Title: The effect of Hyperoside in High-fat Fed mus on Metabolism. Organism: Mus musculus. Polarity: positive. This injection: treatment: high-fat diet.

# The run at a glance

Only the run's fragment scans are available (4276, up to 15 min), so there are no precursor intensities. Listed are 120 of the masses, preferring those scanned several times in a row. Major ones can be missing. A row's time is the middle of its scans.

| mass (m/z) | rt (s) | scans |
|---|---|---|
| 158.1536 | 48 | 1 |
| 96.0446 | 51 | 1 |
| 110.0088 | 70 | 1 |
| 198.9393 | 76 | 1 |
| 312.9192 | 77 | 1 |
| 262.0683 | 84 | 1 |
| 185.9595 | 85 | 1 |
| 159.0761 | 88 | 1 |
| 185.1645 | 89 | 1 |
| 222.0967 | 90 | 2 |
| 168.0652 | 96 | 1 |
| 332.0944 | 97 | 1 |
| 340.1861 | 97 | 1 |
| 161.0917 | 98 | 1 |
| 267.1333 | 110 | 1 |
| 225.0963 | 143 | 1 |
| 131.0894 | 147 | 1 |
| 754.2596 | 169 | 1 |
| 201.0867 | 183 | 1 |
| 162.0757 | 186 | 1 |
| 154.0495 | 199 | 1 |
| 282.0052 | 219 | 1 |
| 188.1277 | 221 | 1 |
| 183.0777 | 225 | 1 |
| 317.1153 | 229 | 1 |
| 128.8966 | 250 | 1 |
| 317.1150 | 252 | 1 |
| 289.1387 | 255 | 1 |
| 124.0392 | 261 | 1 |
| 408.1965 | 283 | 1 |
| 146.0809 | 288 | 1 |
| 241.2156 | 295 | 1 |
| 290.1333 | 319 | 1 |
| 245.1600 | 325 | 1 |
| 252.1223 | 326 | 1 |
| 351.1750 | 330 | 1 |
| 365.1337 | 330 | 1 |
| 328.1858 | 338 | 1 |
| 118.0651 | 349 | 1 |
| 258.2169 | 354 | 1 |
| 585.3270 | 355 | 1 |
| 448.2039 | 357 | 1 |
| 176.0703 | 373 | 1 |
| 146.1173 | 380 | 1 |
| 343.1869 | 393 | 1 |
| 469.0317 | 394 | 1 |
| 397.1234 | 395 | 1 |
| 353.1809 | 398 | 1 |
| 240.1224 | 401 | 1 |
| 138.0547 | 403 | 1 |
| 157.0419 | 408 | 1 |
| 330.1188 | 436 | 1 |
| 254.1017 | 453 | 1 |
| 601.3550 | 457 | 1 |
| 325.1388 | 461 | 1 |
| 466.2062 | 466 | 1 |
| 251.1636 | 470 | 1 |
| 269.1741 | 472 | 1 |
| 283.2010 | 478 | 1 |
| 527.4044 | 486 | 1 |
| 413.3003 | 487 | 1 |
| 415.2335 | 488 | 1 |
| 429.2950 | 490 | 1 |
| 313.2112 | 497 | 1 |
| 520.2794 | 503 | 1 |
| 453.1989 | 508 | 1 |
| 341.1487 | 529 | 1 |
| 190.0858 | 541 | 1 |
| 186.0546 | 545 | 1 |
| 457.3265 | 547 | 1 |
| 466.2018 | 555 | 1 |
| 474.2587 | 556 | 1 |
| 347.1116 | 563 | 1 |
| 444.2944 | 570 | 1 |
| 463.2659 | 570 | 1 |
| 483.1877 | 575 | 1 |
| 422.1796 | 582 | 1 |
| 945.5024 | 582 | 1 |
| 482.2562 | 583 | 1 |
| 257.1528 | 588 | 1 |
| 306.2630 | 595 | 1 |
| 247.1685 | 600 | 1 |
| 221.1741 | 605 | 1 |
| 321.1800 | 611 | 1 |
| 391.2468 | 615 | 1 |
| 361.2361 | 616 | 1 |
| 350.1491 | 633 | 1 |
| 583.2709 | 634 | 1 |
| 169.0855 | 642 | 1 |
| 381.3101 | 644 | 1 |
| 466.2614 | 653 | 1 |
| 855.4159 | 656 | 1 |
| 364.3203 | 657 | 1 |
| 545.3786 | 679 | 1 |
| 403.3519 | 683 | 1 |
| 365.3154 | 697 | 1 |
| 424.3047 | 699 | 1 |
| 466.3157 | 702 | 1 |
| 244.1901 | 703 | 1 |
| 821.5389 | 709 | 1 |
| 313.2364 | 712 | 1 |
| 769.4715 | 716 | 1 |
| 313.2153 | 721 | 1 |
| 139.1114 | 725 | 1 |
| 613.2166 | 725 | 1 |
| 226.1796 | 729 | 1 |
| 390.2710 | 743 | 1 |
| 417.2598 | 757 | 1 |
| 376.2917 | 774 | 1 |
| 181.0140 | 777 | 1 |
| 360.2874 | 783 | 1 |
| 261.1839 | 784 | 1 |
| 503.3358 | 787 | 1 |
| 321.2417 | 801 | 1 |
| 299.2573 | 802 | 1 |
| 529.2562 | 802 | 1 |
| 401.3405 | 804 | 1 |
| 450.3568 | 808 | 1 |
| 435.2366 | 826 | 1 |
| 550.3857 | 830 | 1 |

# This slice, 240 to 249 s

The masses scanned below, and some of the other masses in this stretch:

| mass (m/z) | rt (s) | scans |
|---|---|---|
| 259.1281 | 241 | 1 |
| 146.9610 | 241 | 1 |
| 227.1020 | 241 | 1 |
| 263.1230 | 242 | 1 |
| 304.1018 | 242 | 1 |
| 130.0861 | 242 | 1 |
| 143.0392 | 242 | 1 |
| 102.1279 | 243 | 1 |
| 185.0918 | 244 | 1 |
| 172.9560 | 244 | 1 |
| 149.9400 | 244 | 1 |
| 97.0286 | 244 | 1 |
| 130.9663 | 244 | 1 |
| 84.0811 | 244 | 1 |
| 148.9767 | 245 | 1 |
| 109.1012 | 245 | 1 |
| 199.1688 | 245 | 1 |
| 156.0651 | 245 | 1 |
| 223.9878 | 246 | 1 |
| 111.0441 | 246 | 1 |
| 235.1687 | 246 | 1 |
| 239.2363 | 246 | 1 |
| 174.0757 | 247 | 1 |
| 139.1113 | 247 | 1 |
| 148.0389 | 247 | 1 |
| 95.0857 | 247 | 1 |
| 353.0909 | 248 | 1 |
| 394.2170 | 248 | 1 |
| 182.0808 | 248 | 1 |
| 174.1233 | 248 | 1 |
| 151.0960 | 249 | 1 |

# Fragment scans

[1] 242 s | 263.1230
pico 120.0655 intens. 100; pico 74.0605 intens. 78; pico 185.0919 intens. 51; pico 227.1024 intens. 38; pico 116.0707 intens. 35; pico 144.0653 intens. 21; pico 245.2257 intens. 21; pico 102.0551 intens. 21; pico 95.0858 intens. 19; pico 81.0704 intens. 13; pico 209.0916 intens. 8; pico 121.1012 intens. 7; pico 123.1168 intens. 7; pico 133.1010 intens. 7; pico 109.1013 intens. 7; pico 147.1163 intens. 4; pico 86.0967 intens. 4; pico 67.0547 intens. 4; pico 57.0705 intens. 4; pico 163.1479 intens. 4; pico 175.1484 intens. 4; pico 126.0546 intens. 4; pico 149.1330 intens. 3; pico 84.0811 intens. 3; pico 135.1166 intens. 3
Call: C10H19N2O6+; most likely C10H18N2O6 as [M+H]+. No structure assigned. Confidence 0.96. Class: Carboxylic acids and derivatives.
Structure candidates for C10H18N2O6 [M+H]+, most likely first: CC(=O)NC(C(=O)NC(C(=O)O)C(C)O)C(C)O (in silico) 0.11; other 0.89

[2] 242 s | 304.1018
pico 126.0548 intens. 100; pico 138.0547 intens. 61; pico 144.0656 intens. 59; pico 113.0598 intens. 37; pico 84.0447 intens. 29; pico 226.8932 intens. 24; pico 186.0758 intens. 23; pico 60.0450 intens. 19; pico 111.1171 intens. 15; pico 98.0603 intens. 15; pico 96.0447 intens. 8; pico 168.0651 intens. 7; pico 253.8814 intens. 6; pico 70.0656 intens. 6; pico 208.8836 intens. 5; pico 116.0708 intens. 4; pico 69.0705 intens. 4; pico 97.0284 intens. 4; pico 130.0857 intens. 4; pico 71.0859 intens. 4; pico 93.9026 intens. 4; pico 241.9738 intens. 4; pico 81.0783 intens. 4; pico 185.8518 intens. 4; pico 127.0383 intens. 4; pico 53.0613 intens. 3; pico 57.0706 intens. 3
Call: C12H18NO8+; most likely C12H17NO8 as [M+H]+. No structure assigned. Confidence 0.78.

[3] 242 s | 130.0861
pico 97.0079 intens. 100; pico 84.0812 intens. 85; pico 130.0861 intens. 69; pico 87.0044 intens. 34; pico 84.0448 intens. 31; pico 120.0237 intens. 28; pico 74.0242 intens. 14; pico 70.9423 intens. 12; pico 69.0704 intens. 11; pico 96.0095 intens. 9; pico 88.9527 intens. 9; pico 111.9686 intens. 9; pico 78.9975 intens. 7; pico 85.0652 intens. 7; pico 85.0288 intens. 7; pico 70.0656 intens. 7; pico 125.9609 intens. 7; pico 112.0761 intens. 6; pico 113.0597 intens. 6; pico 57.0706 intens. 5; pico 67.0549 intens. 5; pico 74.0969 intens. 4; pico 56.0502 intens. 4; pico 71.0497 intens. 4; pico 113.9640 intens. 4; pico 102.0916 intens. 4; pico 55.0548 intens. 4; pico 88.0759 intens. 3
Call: Precursor loses CH2O2 to 84.0812, C2H6O to 84.0448, C4H8 to 74.0242. Fragments: 84.0812 C5H10N+, 84.0448 C4H6NO+, 74.0242 C2H4NO2+, 69.0704 C5H9+. Composition C6H12NO2+; not identified further.

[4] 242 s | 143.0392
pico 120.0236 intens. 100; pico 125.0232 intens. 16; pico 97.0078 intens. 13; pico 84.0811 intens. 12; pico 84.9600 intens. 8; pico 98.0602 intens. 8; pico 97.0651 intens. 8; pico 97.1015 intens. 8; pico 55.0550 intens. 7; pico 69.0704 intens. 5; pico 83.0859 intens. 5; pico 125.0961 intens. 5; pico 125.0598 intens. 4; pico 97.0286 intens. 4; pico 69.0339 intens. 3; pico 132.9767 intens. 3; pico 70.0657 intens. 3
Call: By mass alone: 98.0602 C5H8NO+, 97.0651 C6H9O+. No formula scored well. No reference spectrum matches.

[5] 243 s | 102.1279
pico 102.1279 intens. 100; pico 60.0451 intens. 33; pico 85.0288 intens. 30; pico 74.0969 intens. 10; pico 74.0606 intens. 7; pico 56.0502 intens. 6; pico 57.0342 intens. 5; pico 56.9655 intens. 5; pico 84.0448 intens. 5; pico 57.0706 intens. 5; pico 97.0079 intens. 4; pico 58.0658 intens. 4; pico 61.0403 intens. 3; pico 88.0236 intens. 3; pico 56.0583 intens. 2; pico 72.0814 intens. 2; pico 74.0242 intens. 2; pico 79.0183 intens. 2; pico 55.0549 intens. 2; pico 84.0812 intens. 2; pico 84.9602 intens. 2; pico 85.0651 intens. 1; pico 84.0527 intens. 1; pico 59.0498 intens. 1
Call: Precursor loses C2H4 to 74.0969, C2H7N to 57.0706. C6H16N+; most likely C6H15N as [M+H]+. No structure assigned.

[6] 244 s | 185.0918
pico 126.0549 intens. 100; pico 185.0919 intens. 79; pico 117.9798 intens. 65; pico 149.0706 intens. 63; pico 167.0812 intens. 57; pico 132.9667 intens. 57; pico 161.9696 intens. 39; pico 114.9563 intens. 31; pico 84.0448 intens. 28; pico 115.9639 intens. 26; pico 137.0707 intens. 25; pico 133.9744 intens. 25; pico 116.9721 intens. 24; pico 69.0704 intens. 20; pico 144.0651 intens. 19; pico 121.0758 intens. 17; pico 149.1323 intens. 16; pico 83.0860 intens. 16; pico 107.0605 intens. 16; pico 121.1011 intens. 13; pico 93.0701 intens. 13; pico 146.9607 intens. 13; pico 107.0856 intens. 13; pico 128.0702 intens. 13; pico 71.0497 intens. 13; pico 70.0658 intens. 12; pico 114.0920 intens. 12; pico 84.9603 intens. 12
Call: Assigned ions: 167.0812 C8H11N2O2+, 149.0706 C8H9N2O+, 137.0707 C7H9N2O+, 126.0549 C6H8NO2+, 84.0448 C4H6NO+, 69.0704 C5H9+. Composition C8H13N2O3+; not identified further. Confidence 0.92.

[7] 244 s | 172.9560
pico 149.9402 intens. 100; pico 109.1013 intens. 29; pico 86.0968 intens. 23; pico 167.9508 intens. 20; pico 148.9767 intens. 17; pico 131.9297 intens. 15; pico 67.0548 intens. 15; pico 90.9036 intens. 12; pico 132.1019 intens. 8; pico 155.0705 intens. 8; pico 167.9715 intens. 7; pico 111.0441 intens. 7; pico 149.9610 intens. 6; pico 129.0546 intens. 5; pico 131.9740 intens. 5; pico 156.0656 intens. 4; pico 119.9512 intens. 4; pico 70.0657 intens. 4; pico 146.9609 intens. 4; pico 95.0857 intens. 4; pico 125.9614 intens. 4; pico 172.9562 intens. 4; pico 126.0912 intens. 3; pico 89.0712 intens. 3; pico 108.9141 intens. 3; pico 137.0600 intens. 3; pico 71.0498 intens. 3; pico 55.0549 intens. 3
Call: No formula scored well. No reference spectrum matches.

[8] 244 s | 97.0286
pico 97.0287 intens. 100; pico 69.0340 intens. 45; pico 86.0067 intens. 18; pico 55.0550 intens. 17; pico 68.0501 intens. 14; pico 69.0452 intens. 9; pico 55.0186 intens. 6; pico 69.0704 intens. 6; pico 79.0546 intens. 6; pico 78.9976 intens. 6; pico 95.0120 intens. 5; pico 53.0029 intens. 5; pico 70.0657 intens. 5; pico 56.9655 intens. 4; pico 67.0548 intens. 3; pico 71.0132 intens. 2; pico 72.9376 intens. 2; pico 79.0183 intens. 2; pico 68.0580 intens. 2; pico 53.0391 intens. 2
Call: Precursor loses CO to 69.0340, C2H2O to 55.0186. By mass alone: 71.0132 C3H3O2+. No formula scored well. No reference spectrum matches.

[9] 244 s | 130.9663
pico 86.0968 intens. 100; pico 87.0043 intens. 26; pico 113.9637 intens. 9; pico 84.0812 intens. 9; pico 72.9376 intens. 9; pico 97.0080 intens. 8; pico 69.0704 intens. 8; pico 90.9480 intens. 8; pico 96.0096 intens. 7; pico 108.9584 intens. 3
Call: No formula scored well. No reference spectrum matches.

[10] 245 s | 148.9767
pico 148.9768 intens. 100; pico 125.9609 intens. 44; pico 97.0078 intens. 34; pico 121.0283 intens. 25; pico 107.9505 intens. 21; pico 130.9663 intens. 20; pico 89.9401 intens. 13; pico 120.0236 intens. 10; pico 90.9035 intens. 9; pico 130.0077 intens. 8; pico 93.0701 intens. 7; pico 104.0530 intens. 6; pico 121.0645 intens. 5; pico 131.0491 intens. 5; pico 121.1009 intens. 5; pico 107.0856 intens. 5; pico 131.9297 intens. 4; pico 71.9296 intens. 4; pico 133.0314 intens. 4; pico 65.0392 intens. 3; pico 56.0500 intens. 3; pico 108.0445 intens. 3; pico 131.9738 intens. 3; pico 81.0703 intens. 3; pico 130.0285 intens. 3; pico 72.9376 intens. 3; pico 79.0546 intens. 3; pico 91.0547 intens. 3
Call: Reads as iron adduct ion (FeC2H7NO3+). Confidence 0.97.

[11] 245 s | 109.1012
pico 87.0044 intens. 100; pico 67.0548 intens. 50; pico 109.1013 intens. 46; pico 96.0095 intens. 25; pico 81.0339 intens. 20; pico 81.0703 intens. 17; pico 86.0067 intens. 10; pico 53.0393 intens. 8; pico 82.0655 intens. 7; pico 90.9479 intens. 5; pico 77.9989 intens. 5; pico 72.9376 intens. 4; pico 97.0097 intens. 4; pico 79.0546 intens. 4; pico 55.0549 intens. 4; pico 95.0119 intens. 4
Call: Precursor loses C2H4 to 81.0703, C3H6 to 67.0548. Composition C8H13+; not identified further. May be an in-source fragment. Much of the strong signal is not assigned to this ion.

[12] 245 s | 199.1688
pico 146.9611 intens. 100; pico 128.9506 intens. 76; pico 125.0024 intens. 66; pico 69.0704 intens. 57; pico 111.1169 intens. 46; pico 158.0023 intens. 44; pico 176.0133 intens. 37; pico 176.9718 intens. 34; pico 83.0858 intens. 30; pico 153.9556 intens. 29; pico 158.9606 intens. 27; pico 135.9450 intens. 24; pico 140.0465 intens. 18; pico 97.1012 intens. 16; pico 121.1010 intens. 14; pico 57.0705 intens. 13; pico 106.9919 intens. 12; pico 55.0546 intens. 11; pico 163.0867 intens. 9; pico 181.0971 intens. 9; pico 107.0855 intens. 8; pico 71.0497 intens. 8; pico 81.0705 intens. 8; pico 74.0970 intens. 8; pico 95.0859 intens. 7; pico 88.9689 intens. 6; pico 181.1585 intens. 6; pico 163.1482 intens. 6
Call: Fragments: 121.1010 C9H13+, 111.1169 C8H15+, 97.1012 C7H13+, 83.0858 C6H11+, 69.0704 C5H9+, 57.0705 C4H9+. C12H23O2+; most likely C12H22O2 as [M+H]+. No structure assigned.

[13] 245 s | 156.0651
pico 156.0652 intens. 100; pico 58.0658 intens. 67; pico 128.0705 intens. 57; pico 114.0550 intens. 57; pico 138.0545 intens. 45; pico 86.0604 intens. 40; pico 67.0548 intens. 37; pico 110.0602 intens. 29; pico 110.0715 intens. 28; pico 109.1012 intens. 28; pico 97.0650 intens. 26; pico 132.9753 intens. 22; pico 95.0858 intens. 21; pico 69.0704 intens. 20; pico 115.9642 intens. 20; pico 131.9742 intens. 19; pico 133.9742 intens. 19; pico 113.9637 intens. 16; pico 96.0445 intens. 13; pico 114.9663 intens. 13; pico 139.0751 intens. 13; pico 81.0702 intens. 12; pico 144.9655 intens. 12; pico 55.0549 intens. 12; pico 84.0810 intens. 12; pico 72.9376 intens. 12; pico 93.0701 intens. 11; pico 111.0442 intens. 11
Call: Composition C7H10NO3+; not identified further. Confidence 1.00.
Structure candidates for C7H9NO3 [M+H]+, most likely first: allomethadione, C=CCN1C(=O)OC(C)C1=O 0.10; 6a-methyl-1,3,3a,4-tetrahydrofuro[3,4-b]pyrrole-2,6-dione, CC12NC(=O)CC1COC2=O 0.03; other 0.87

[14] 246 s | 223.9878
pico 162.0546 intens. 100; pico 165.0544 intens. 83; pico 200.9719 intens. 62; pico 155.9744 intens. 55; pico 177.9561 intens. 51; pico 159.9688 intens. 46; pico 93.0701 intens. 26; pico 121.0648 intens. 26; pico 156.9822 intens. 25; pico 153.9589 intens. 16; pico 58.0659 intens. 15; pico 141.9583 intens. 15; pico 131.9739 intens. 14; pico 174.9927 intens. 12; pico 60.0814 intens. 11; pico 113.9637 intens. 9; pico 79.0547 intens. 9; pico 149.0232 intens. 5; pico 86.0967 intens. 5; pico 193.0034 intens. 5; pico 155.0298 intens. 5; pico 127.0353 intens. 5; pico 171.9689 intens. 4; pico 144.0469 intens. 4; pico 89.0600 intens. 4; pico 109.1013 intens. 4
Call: No formula scored well. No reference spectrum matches.

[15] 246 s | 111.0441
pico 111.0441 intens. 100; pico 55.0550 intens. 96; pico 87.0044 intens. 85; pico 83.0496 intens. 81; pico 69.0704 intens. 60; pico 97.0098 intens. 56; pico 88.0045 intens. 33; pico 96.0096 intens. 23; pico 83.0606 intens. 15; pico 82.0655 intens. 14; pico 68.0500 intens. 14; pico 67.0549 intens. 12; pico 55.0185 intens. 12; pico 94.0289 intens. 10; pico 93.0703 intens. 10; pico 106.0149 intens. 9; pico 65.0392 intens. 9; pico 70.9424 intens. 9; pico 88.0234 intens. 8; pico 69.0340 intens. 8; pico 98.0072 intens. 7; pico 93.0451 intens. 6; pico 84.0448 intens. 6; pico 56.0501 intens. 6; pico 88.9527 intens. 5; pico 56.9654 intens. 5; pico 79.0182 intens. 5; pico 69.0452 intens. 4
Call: Precursor loses CO to 83.0496, CO2 to 67.0549. C6H7O2+; most likely C6H6O2 as [M+H]+. No structure assigned.

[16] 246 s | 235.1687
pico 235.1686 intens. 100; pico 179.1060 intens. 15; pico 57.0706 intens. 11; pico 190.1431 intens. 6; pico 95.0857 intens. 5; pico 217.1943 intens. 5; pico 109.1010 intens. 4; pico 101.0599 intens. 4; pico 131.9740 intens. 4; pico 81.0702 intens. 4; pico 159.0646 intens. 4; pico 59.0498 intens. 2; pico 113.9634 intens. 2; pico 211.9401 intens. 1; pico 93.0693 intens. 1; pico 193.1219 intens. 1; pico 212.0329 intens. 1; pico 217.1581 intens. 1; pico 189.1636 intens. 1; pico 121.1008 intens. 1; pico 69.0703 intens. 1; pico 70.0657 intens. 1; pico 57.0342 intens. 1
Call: Precursor loses C4H8 to 179.1060. C15H23O2+; most likely C15H22O2 as [M+H]+. No structure assigned. Confidence 0.79.
Structure candidates for C15H22O2 [M+H]+, most likely first: 3,5-Ditert-butyl-4-hydroxybenzaldehyde, CC(C)(C)c1cc(C=O)cc(C(C)(C)C)c1O 0.13; 3,5-Di-tert-butylsalicylaldehyde, CC(C)(C)c1cc(C=O)c(O)c(C(C)(C)C)c1 0.13; other 0.74

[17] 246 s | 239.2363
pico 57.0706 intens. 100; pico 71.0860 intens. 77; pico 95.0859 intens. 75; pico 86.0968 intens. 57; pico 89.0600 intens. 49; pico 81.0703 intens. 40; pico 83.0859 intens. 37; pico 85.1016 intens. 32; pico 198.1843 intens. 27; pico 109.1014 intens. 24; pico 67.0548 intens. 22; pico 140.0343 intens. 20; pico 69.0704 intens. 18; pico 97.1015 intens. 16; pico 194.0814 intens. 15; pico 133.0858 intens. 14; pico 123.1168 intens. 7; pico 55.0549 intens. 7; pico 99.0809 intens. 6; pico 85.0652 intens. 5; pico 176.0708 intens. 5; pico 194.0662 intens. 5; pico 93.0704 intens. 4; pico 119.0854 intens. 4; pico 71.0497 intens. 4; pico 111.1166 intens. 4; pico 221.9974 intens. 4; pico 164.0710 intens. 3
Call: By mass alone: 109.1014 C8H13+, 95.0859 C7H11+, 85.1016 C6H13+, 83.0859 C6H11+, 81.0703 C6H9+. No formula scored well. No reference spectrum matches.

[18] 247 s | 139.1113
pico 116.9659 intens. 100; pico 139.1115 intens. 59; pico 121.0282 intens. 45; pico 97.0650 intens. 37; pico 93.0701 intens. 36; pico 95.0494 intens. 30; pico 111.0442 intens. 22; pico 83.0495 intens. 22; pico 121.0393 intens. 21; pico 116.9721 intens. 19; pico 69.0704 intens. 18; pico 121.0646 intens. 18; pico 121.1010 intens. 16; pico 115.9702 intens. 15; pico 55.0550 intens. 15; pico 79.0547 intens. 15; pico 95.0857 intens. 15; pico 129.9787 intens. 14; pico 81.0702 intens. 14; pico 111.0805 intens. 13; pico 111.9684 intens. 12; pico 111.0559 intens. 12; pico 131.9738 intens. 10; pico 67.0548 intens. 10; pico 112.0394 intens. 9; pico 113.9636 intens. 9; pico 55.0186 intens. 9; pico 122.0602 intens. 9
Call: Precursor loses H2O to 121.1010, C3H6 to 97.0650, C2H6O to 93.0701, C4H8 to 83.0495. Composition C9H15O+; not identified further.

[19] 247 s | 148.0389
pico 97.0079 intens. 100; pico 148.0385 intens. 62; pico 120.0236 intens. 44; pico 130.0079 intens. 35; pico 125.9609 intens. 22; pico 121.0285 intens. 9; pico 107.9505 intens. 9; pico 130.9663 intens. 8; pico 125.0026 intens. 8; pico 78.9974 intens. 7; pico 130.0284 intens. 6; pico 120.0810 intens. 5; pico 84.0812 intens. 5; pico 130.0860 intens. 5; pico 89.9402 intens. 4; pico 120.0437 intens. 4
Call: Composition C8H6NO2+; not identified further.

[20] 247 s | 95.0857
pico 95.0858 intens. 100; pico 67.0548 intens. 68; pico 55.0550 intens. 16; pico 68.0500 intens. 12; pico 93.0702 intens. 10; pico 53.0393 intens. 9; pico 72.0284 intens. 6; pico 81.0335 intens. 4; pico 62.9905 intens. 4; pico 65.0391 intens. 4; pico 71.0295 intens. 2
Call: Fragment formulas: 67.0548 C5H7+, 55.0550 C4H7+. Composition C7H11+; not identified further. Confidence 1.00.

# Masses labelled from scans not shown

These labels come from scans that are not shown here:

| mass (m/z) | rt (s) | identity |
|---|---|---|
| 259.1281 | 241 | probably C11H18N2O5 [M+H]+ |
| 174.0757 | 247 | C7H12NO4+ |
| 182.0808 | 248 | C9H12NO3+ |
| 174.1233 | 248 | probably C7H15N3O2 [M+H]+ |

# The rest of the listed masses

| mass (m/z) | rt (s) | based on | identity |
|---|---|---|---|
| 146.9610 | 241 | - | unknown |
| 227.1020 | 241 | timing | probably [M+H-2H2O]+ of the molecule that gives 263.1230 (C10H18N2O6) |
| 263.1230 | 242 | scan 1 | probably C10H18N2O6 [M+H]+ |
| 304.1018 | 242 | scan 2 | probably C12H17NO8 [M+H]+ |
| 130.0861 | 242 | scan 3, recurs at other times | probably C6H12NO2+ (perhaps background, or a peak's tail) |
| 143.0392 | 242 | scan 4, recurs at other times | unknown (perhaps background, or a peak's tail) |
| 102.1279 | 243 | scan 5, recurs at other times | probably C6H15N [M+H]+ (perhaps background, or a peak's tail) |
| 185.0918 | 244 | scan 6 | C8H13N2O3+ |
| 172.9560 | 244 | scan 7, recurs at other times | unknown (perhaps background, or a peak's tail) |
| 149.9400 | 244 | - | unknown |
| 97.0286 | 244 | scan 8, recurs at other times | unknown (perhaps background, or a peak's tail) |
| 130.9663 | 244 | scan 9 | unknown |
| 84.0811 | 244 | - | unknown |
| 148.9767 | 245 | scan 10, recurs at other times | probably an iron adduct ion (perhaps background, or a peak's tail) |
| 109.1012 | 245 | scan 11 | probably C8H13+ (the spectrum may be mixed) |
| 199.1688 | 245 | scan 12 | probably C12H22O2 [M+H]+ |
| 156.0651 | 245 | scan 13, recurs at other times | C7H10NO3+ (perhaps background, or a peak's tail) |
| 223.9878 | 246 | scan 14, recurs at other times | unknown (perhaps background, or a peak's tail) |
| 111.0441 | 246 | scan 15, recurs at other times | probably C6H6O2 [M+H]+ (perhaps background, or a peak's tail) |
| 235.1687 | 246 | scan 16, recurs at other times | probably C15H22O2 [M+H]+ (perhaps background, or a peak's tail) |
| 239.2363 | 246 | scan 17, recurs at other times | unknown (perhaps background, or a peak's tail) |
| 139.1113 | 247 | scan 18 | probably C9H15O+ |
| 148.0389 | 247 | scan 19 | probably C8H6NO2+ |
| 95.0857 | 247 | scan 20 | C7H11+ |
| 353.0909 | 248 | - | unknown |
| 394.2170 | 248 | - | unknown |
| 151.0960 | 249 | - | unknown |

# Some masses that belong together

- At 242 s, 2 masses probably come from one molecule, C10H18N2O6: 263.1230 [M+H]+ and 227.1020 [M+H-2H2O]+.